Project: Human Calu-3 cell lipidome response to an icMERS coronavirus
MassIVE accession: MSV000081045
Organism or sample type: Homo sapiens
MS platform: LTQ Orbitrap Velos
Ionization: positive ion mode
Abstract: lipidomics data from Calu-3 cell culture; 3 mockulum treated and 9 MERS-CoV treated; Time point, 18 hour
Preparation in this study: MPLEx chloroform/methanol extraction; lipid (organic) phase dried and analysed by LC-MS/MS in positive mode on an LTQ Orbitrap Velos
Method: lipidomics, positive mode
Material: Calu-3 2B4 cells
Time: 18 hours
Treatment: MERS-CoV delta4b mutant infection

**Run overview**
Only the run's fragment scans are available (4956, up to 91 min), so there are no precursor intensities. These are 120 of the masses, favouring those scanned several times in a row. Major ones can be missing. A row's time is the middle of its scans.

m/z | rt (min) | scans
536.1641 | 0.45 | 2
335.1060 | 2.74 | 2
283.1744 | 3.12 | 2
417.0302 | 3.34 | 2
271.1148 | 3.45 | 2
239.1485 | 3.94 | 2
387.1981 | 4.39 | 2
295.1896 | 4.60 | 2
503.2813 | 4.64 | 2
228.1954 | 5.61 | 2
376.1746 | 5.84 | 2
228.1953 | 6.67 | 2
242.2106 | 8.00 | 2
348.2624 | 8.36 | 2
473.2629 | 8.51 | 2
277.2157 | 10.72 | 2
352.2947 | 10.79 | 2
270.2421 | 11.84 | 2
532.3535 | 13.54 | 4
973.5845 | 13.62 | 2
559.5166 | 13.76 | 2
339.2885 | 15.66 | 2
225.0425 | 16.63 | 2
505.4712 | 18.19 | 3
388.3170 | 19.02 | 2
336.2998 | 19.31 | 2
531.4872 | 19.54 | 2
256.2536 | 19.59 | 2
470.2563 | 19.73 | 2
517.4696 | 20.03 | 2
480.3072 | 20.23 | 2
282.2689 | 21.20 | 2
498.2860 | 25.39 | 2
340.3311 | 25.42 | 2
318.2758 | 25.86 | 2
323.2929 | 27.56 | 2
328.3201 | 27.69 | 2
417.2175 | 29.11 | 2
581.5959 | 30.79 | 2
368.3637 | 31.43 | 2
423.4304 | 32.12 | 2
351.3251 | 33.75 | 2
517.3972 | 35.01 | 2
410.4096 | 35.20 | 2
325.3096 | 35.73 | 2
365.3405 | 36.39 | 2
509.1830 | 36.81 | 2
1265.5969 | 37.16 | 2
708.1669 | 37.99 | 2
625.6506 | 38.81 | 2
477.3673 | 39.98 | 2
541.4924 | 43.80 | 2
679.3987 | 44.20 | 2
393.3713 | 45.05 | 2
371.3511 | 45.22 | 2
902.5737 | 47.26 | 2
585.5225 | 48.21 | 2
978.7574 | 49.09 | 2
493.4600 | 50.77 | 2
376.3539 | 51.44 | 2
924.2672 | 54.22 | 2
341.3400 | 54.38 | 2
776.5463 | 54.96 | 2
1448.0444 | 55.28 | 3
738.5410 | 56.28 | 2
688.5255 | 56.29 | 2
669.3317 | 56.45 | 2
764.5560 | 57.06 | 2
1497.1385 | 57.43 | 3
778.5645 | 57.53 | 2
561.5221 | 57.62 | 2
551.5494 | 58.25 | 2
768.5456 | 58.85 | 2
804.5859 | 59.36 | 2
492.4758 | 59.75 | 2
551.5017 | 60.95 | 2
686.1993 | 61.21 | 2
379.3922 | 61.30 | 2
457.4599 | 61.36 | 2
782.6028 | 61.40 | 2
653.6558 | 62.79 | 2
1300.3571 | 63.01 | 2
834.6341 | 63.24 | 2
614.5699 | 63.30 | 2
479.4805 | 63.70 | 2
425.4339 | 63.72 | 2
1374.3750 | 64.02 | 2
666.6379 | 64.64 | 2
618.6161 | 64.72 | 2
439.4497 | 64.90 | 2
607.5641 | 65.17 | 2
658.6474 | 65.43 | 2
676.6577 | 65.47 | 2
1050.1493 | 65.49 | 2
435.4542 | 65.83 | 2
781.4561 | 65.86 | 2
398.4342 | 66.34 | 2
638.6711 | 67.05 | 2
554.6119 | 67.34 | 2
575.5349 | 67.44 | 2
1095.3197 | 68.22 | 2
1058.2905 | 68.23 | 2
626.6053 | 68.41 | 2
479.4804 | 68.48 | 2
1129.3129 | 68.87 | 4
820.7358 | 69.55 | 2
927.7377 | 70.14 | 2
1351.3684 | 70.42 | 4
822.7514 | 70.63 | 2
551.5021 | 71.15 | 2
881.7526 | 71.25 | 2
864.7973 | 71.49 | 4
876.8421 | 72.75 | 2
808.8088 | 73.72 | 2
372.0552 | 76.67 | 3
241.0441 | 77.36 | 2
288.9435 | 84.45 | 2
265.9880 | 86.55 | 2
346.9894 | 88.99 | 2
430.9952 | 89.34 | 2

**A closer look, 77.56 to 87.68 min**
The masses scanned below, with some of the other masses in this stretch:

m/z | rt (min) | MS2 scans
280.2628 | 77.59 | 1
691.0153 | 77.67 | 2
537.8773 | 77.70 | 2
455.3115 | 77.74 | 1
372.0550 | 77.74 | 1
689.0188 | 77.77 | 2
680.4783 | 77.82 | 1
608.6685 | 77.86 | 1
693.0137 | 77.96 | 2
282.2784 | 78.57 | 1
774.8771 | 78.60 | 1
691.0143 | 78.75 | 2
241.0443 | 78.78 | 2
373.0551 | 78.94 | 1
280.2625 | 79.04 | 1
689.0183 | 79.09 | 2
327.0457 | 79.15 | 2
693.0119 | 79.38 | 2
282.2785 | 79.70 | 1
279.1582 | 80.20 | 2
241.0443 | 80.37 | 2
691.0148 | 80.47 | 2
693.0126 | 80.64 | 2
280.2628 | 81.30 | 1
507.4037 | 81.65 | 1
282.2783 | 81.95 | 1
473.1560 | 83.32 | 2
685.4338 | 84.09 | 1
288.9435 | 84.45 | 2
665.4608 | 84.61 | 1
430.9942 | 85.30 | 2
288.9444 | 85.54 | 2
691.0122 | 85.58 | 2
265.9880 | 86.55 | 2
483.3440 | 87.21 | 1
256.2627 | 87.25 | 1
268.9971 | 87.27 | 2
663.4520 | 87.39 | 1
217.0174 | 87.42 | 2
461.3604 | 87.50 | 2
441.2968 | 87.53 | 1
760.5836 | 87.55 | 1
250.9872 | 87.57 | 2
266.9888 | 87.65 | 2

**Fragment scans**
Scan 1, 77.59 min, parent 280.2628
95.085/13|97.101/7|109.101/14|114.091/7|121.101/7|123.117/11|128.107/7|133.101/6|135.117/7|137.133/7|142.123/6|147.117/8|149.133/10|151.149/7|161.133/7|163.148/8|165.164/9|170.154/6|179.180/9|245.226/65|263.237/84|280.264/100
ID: Ion formula C18H34NO+; adduct and structure open. Confidence 1.00. Class: Fatty Acyls.
Assigned peaks:
- 95.085 = C7H11+
- 97.101 = C7H13+
- 109.101 = C8H13+
- 114.091 = C6H12NO+
- 121.101 = C9H13+
- 123.117 = C9H15+
- 128.107 = C7H14NO+
- 133.101 = C10H13+
- 135.117 = C10H15+
- 137.133 = C10H17+
- 142.123 = C8H16NO+
- 147.117 = C11H15+
- 149.133 = C11H17+
- 151.149 = C11H19+
- 163.148 = C12H19+
- 165.164 = C12H21+
- 170.154 = C10H20NO+
- 179.180 = C13H23+
- 245.226 = C18H29+ (H2O + NH3 lost)
- 263.237 = C18H31O+ (NH3 lost)
- 280.264 = C18H34NO+ (precursor)

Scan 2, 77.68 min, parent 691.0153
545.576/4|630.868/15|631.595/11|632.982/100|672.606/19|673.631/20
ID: Likely inorganic or metal-containing ion. A better scan would help confirm this. Confidence 0.78.

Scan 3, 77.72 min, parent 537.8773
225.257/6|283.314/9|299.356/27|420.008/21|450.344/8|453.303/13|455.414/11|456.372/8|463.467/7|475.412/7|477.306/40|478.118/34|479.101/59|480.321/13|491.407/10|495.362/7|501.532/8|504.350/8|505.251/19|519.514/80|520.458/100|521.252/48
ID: Likely inorganic or metal-containing ion. A better scan would help confirm this. Confidence 0.78.

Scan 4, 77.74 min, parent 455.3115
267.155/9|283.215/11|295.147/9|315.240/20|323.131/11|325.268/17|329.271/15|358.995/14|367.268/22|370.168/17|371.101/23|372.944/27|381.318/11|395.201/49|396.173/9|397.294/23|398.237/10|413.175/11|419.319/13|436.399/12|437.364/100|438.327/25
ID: Ion formula probably C27H44NaO4+. This ion alone may not settle the call.

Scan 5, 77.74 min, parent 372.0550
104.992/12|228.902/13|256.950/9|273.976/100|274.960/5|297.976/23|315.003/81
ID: Likely inorganic or metal-containing ion. Confidence 0.80.

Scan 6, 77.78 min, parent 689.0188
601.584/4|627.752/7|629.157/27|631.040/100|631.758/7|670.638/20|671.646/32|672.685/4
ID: Likely inorganic or metal-containing ion. A better scan would help confirm this. Confidence 0.78.

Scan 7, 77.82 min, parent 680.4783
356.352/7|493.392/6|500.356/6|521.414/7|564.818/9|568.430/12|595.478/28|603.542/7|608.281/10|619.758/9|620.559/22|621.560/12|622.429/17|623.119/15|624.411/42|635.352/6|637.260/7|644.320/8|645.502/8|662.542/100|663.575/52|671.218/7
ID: Ion formula probably C42H67NO4P+. This ion alone may not settle the call.

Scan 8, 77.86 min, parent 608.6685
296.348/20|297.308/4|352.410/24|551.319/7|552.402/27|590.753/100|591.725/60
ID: Ion formula C41H86NO+; adduct and structure open. A better scan would help confirm this.

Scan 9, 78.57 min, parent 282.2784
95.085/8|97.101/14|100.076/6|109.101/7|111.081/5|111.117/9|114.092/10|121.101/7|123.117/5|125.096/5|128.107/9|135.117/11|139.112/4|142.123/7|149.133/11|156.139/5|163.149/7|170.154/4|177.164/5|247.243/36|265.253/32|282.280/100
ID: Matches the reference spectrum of FA 18:1 amide: C18H35NO, ion [M+H]+. Belongs to fatty acid amide.
Assigned peaks:
- 95.085 = C7H11+
- 97.101 = C7H13+
- 100.076 = C5H10NO+
- 109.101 = C8H13+
- 111.081 = C7H11O+
- 111.117 = C8H15+
- 114.092 = C6H12NO+
- 121.101 = C9H13+
- 123.117 = C9H15+
- 125.096 = C8H13O+
- 128.107 = C7H14NO+
- 135.117 = C10H15+
- 139.112 = C9H15O+
- 142.123 = C8H16NO+
- 149.133 = C11H17+
- 156.139 = C9H18NO+
- 170.154 = C10H20NO+
- 247.243 = C18H31+ (H2O + NH3 lost)
- 265.253 = C18H33O+ (NH3 lost)
- 282.280 = C18H36NO+ (precursor)

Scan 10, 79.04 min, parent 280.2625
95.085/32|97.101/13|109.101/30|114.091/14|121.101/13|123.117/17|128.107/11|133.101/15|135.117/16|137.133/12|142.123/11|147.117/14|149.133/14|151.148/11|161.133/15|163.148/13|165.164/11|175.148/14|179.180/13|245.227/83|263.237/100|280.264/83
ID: Ion C18H34NO+, likely [M+H]+ of C18H33NO; structure open. Confidence 0.87. Class: Fatty Acyls.
Assigned peaks:
- 95.085 = C7H11+
- 97.101 = C7H13+
- 109.101 = C8H13+
- 114.091 = C6H12NO+
- 121.101 = C9H13+
- 123.117 = C9H15+
- 128.107 = C7H14NO+
- 133.101 = C10H13+
- 135.117 = C10H15+
- 137.133 = C10H17+
- 142.123 = C8H16NO+
- 147.117 = C11H15+
- 149.133 = C11H17+
- 151.148 = C11H19+
- 163.148 = C12H19+
- 165.164 = C12H21+
- 179.180 = C13H23+
- 245.227 = C18H29+ (H2O + NH3 lost)
- 263.237 = C18H31O+ (NH3 lost)
- 280.264 = C18H34NO+ (precursor)

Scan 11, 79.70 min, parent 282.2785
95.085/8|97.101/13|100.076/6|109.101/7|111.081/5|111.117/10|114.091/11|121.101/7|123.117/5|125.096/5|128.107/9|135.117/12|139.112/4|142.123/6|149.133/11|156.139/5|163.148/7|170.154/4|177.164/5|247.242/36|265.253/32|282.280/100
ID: Lipid FA 18:1 amide (C18H35NO, [M+H]+), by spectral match. Compound class: fatty acid amide.
Assigned peaks:
- 95.085 = C7H11+
- 97.101 = C7H13+
- 100.076 = C5H10NO+
- 109.101 = C8H13+
- 111.081 = C7H11O+
- 111.117 = C8H15+
- 114.091 = C6H12NO+
- 121.101 = C9H13+
- 123.117 = C9H15+
- 125.096 = C8H13O+
- 128.107 = C7H14NO+
- 135.117 = C10H15+
- 139.112 = C9H15O+
- 142.123 = C8H16NO+
- 149.133 = C11H17+
- 156.139 = C9H18NO+
- 170.154 = C10H20NO+
- 247.242 = C18H31+ (H2O + NH3 lost)
- 265.253 = C18H33O+ (NH3 lost)
- 282.280 = C18H36NO+ (precursor)

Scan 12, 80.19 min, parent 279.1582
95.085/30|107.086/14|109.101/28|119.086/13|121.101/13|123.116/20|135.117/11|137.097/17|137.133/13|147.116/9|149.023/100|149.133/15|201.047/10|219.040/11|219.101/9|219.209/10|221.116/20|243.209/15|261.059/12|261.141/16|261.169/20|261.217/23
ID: Ion C16H23O4+, likely [M+H]+ of C16H22O4; structure open. Confidence 0.93. Class: Benzene and substituted derivatives.
Assigned peaks:
- 95.085 = C7H11+
- 107.086 = C8H11+
- 109.101 = C8H13+
- 119.086 = C9H11+
- 121.101 = C9H13+
- 123.116 = C9H15+
- 135.117 = C10H15+
- 137.097 = C9H13O+
- 137.133 = C10H17+
- 147.116 = C11H15+
- 149.023 = C8H5O3+
- 149.133 = C11H17+
- 219.101 = C13H15O3+ (C3H8O lost)

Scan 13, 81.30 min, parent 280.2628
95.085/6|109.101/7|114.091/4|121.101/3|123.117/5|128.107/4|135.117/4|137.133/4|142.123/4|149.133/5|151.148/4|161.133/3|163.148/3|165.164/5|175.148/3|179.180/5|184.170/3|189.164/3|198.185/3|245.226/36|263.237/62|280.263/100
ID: Ion formula C18H34NO+; adduct and structure open. Confidence 1.00. Class: Fatty Acyls.
Assigned peaks:
- 95.085 = C7H11+
- 109.101 = C8H13+
- 114.091 = C6H12NO+
- 121.101 = C9H13+
- 123.117 = C9H15+
- 128.107 = C7H14NO+
- 135.117 = C10H15+
- 137.133 = C10H17+
- 142.123 = C8H16NO+
- 149.133 = C11H17+
- 151.148 = C11H19+
- 163.148 = C12H19+
- 165.164 = C12H21+
- 179.180 = C13H23+
- 184.170 = C11H22NO+ (C7H12 lost)
- 198.185 = C12H24NO+ (C6H10 lost)
- 245.226 = C18H29+ (H2O + NH3 lost)
- 263.237 = C18H31O+ (NH3 lost)
- 280.263 = C18H34NO+ (precursor)

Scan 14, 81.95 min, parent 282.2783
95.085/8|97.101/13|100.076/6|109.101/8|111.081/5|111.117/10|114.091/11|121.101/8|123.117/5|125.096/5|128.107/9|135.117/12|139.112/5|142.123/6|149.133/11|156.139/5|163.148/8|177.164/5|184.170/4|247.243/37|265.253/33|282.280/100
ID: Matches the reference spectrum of FA 18:1 amide: C18H35NO, ion [M+H]+. Class: fatty acid amide.
Assigned peaks:
- 95.085 = C7H11+
- 97.101 = C7H13+
- 100.076 = C5H10NO+
- 109.101 = C8H13+
- 111.081 = C7H11O+
- 111.117 = C8H15+
- 114.091 = C6H12NO+
- 121.101 = C9H13+
- 123.117 = C9H15+
- 125.096 = C8H13O+
- 128.107 = C7H14NO+
- 135.117 = C10H15+
- 139.112 = C9H15O+
- 142.123 = C8H16NO+
- 149.133 = C11H17+
- 156.139 = C9H18NO+
- 184.170 = C11H22NO+ (C7H14 lost)
- 247.243 = C18H31+ (H2O + NH3 lost)
- 265.253 = C18H33O+ (NH3 lost)
- 282.280 = C18H36NO+ (precursor)

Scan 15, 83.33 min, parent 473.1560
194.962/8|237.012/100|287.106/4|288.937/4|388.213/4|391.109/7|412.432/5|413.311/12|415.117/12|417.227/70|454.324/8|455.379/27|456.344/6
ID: Ion formula probably C23H26ClN4O5+. A better scan would help confirm this.

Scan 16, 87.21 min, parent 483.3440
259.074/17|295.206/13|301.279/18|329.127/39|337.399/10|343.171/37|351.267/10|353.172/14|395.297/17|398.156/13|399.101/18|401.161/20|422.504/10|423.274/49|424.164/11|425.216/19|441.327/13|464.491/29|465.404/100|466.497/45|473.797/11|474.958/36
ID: Ion formula probably C29H48NaO4+. This ion alone may not settle the call.

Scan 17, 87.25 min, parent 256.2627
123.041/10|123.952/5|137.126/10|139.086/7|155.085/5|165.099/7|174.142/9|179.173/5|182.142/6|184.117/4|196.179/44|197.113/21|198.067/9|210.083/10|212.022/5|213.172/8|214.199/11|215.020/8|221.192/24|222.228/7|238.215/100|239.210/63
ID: Ion formula probably C16H34NO+. Much of the strong signal is not assigned to this ion.

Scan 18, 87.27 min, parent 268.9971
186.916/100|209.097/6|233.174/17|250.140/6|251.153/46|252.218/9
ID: Likely salt cluster ion: C6H9O6Na4+. A better scan would help confirm this. Confidence 0.95.

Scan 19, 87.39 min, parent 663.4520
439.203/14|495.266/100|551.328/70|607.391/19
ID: [M+H]+ of C42H63O4P; best candidate, uncertain: Tris(2,4-di-tert-butylphenyl)phosphate, CC(C)(C)c1ccc(OP(=O)(Oc2ccc(C(C)(C)C)cc2C(C)(C)C)Oc2ccc(C(C)(C)C)cc2C(C)(C)C)c(C(C)(C)C)c1. Confidence 0.54. Class: Organic phosphoric acids and derivatives.
Assigned peaks:
- 439.203 = C26H32O4P+
- 495.266 = C30H40O4P+
- 551.328 = C34H48O4P+
- 607.391 = C38H56O4P+ (C4H8 lost)
Candidates for C42H63O4P [M+H]+, with the chance of each:
- Tris(2,4-di-tert-butylphenyl)phosphate, CC(C)(C)c1ccc(OP(=O)(Oc2ccc(C(C)(C)C)cc2C(C)(C)C)Oc2ccc(C(C)(C)C)cc2C(C)(C)C)c(C(C)(C)C)c1 (0.54)
- tris(3,5-ditert-butylphenyl) phosphate, CC(C)(C)c1cc(OP(=O)(Oc2cc(C(C)(C)C)cc(C(C)(C)C)c2)Oc2cc(C(C)(C)C)cc(C(C)(C)C)c2)cc(C(C)(C)C)c1 (0.04)
- none of these (0.42)

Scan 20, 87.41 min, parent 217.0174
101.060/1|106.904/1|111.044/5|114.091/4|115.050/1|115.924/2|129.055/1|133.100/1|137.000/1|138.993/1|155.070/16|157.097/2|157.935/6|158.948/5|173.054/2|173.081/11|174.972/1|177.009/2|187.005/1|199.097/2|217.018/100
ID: No formula scored well. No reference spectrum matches.

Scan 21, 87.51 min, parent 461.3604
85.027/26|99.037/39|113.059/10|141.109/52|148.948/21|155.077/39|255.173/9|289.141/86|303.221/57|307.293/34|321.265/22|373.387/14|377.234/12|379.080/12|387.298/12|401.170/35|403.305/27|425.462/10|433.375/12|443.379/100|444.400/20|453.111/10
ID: Ion formula probably C29H49O4+. A better scan would help confirm this. Much of the strong signal is not assigned to this ion.

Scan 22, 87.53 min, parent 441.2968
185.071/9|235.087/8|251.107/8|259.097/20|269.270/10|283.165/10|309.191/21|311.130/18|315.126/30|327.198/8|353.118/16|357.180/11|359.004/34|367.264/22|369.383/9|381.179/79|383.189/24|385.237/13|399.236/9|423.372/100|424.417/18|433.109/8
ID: Ion formula probably C26H42NaO4+. A better scan would help confirm this. Much of the strong signal is not assigned to this ion.

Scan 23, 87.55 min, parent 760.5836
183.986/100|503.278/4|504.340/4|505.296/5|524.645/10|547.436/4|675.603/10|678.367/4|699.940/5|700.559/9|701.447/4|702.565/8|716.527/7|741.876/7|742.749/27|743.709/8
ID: Ion formula probably C42H83NO8P+. A better scan would help confirm this. Much of the strong signal is not assigned to this ion.

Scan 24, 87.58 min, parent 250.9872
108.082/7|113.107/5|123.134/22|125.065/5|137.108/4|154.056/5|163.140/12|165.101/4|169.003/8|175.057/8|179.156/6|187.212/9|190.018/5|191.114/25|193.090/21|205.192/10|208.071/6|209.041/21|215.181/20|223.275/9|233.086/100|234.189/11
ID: Likely inorganic or metal-containing ion. A better scan would help confirm this. Confidence 0.78.

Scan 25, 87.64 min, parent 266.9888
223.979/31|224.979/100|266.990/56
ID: Likely inorganic or metal-containing ion. Confidence 0.80.

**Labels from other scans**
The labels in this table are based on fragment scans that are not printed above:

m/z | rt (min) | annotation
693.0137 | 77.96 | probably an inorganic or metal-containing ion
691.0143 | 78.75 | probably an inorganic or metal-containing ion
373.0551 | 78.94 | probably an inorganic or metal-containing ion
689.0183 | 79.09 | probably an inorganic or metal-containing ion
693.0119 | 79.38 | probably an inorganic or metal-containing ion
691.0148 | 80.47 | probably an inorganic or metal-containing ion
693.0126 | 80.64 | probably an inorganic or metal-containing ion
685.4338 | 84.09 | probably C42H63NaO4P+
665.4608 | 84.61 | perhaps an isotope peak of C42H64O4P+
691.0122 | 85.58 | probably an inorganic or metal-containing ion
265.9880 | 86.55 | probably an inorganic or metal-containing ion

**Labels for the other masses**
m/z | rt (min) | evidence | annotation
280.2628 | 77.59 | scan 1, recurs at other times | C18H34NO+ (perhaps background, or a peak's tail)
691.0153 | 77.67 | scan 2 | probably an inorganic or metal-containing ion
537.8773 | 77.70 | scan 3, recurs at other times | probably an inorganic or metal-containing ion (perhaps background, or a peak's tail)
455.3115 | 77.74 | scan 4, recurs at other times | tentatively C27H44NaO4+ (perhaps background, or a peak's tail)
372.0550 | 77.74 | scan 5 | probably an inorganic or metal-containing ion
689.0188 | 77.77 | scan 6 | probably an inorganic or metal-containing ion
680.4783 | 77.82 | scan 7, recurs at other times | tentatively C42H67NO4P+ (perhaps background, or a peak's tail)
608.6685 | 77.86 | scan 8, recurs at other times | probably C41H86NO+ (perhaps background, or a peak's tail)
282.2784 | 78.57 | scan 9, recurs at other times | putatively FA 18:1 amide, C18H35NO [M+H]+, usually a lab contaminant (perhaps background, or a peak's tail)
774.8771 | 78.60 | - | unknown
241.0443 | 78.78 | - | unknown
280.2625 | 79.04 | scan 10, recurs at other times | probably C18H33NO [M+H]+ (perhaps background, or a peak's tail)
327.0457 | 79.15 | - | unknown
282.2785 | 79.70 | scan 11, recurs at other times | putatively FA 18:1 amide, C18H35NO [M+H]+, usually a lab contaminant (perhaps background, or a peak's tail)
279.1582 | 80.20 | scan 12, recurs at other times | probably C16H22O4 [M+H]+ (perhaps background, or a peak's tail)
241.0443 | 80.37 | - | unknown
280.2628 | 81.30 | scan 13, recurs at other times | C18H34NO+ (perhaps background, or a peak's tail)
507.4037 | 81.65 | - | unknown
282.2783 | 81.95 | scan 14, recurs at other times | putatively FA 18:1 amide, C18H35NO [M+H]+, usually a lab contaminant (perhaps background, or a peak's tail)
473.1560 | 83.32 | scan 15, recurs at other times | tentatively C23H26ClN4O5+ (perhaps background, or a peak's tail)
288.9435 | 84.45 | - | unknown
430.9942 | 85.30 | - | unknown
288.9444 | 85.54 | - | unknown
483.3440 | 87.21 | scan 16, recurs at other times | tentatively C29H48NaO4+ (perhaps background, or a peak's tail)
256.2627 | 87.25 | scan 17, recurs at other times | tentatively C16H34NO+ (the spectrum may be mixed) (perhaps background, or a peak's tail)
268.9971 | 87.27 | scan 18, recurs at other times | probably a salt cluster ion (perhaps background, or a peak's tail)
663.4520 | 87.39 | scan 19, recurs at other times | tentatively Tris(2,4-di-tert-butylphenyl)phosphate, C42H63O4P [M+H]+, usually a lab contaminant (perhaps background, or a peak's tail)
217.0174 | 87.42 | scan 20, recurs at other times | unknown (perhaps background, or a peak's tail)
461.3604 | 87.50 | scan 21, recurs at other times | tentatively C29H49O4+ (the spectrum may be mixed) (perhaps background, or a peak's tail)
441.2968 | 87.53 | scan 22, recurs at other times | tentatively C26H42NaO4+ (the spectrum may be mixed) (perhaps background, or a peak's tail)
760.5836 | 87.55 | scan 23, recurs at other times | tentatively C42H83NO8P+ (the spectrum may be mixed) (perhaps background, or a peak's tail)
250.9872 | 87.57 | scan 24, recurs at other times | probably an inorganic or metal-containing ion (perhaps background, or a peak's tail)
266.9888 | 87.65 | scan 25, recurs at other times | probably an inorganic or metal-containing ion (perhaps background, or a peak's tail)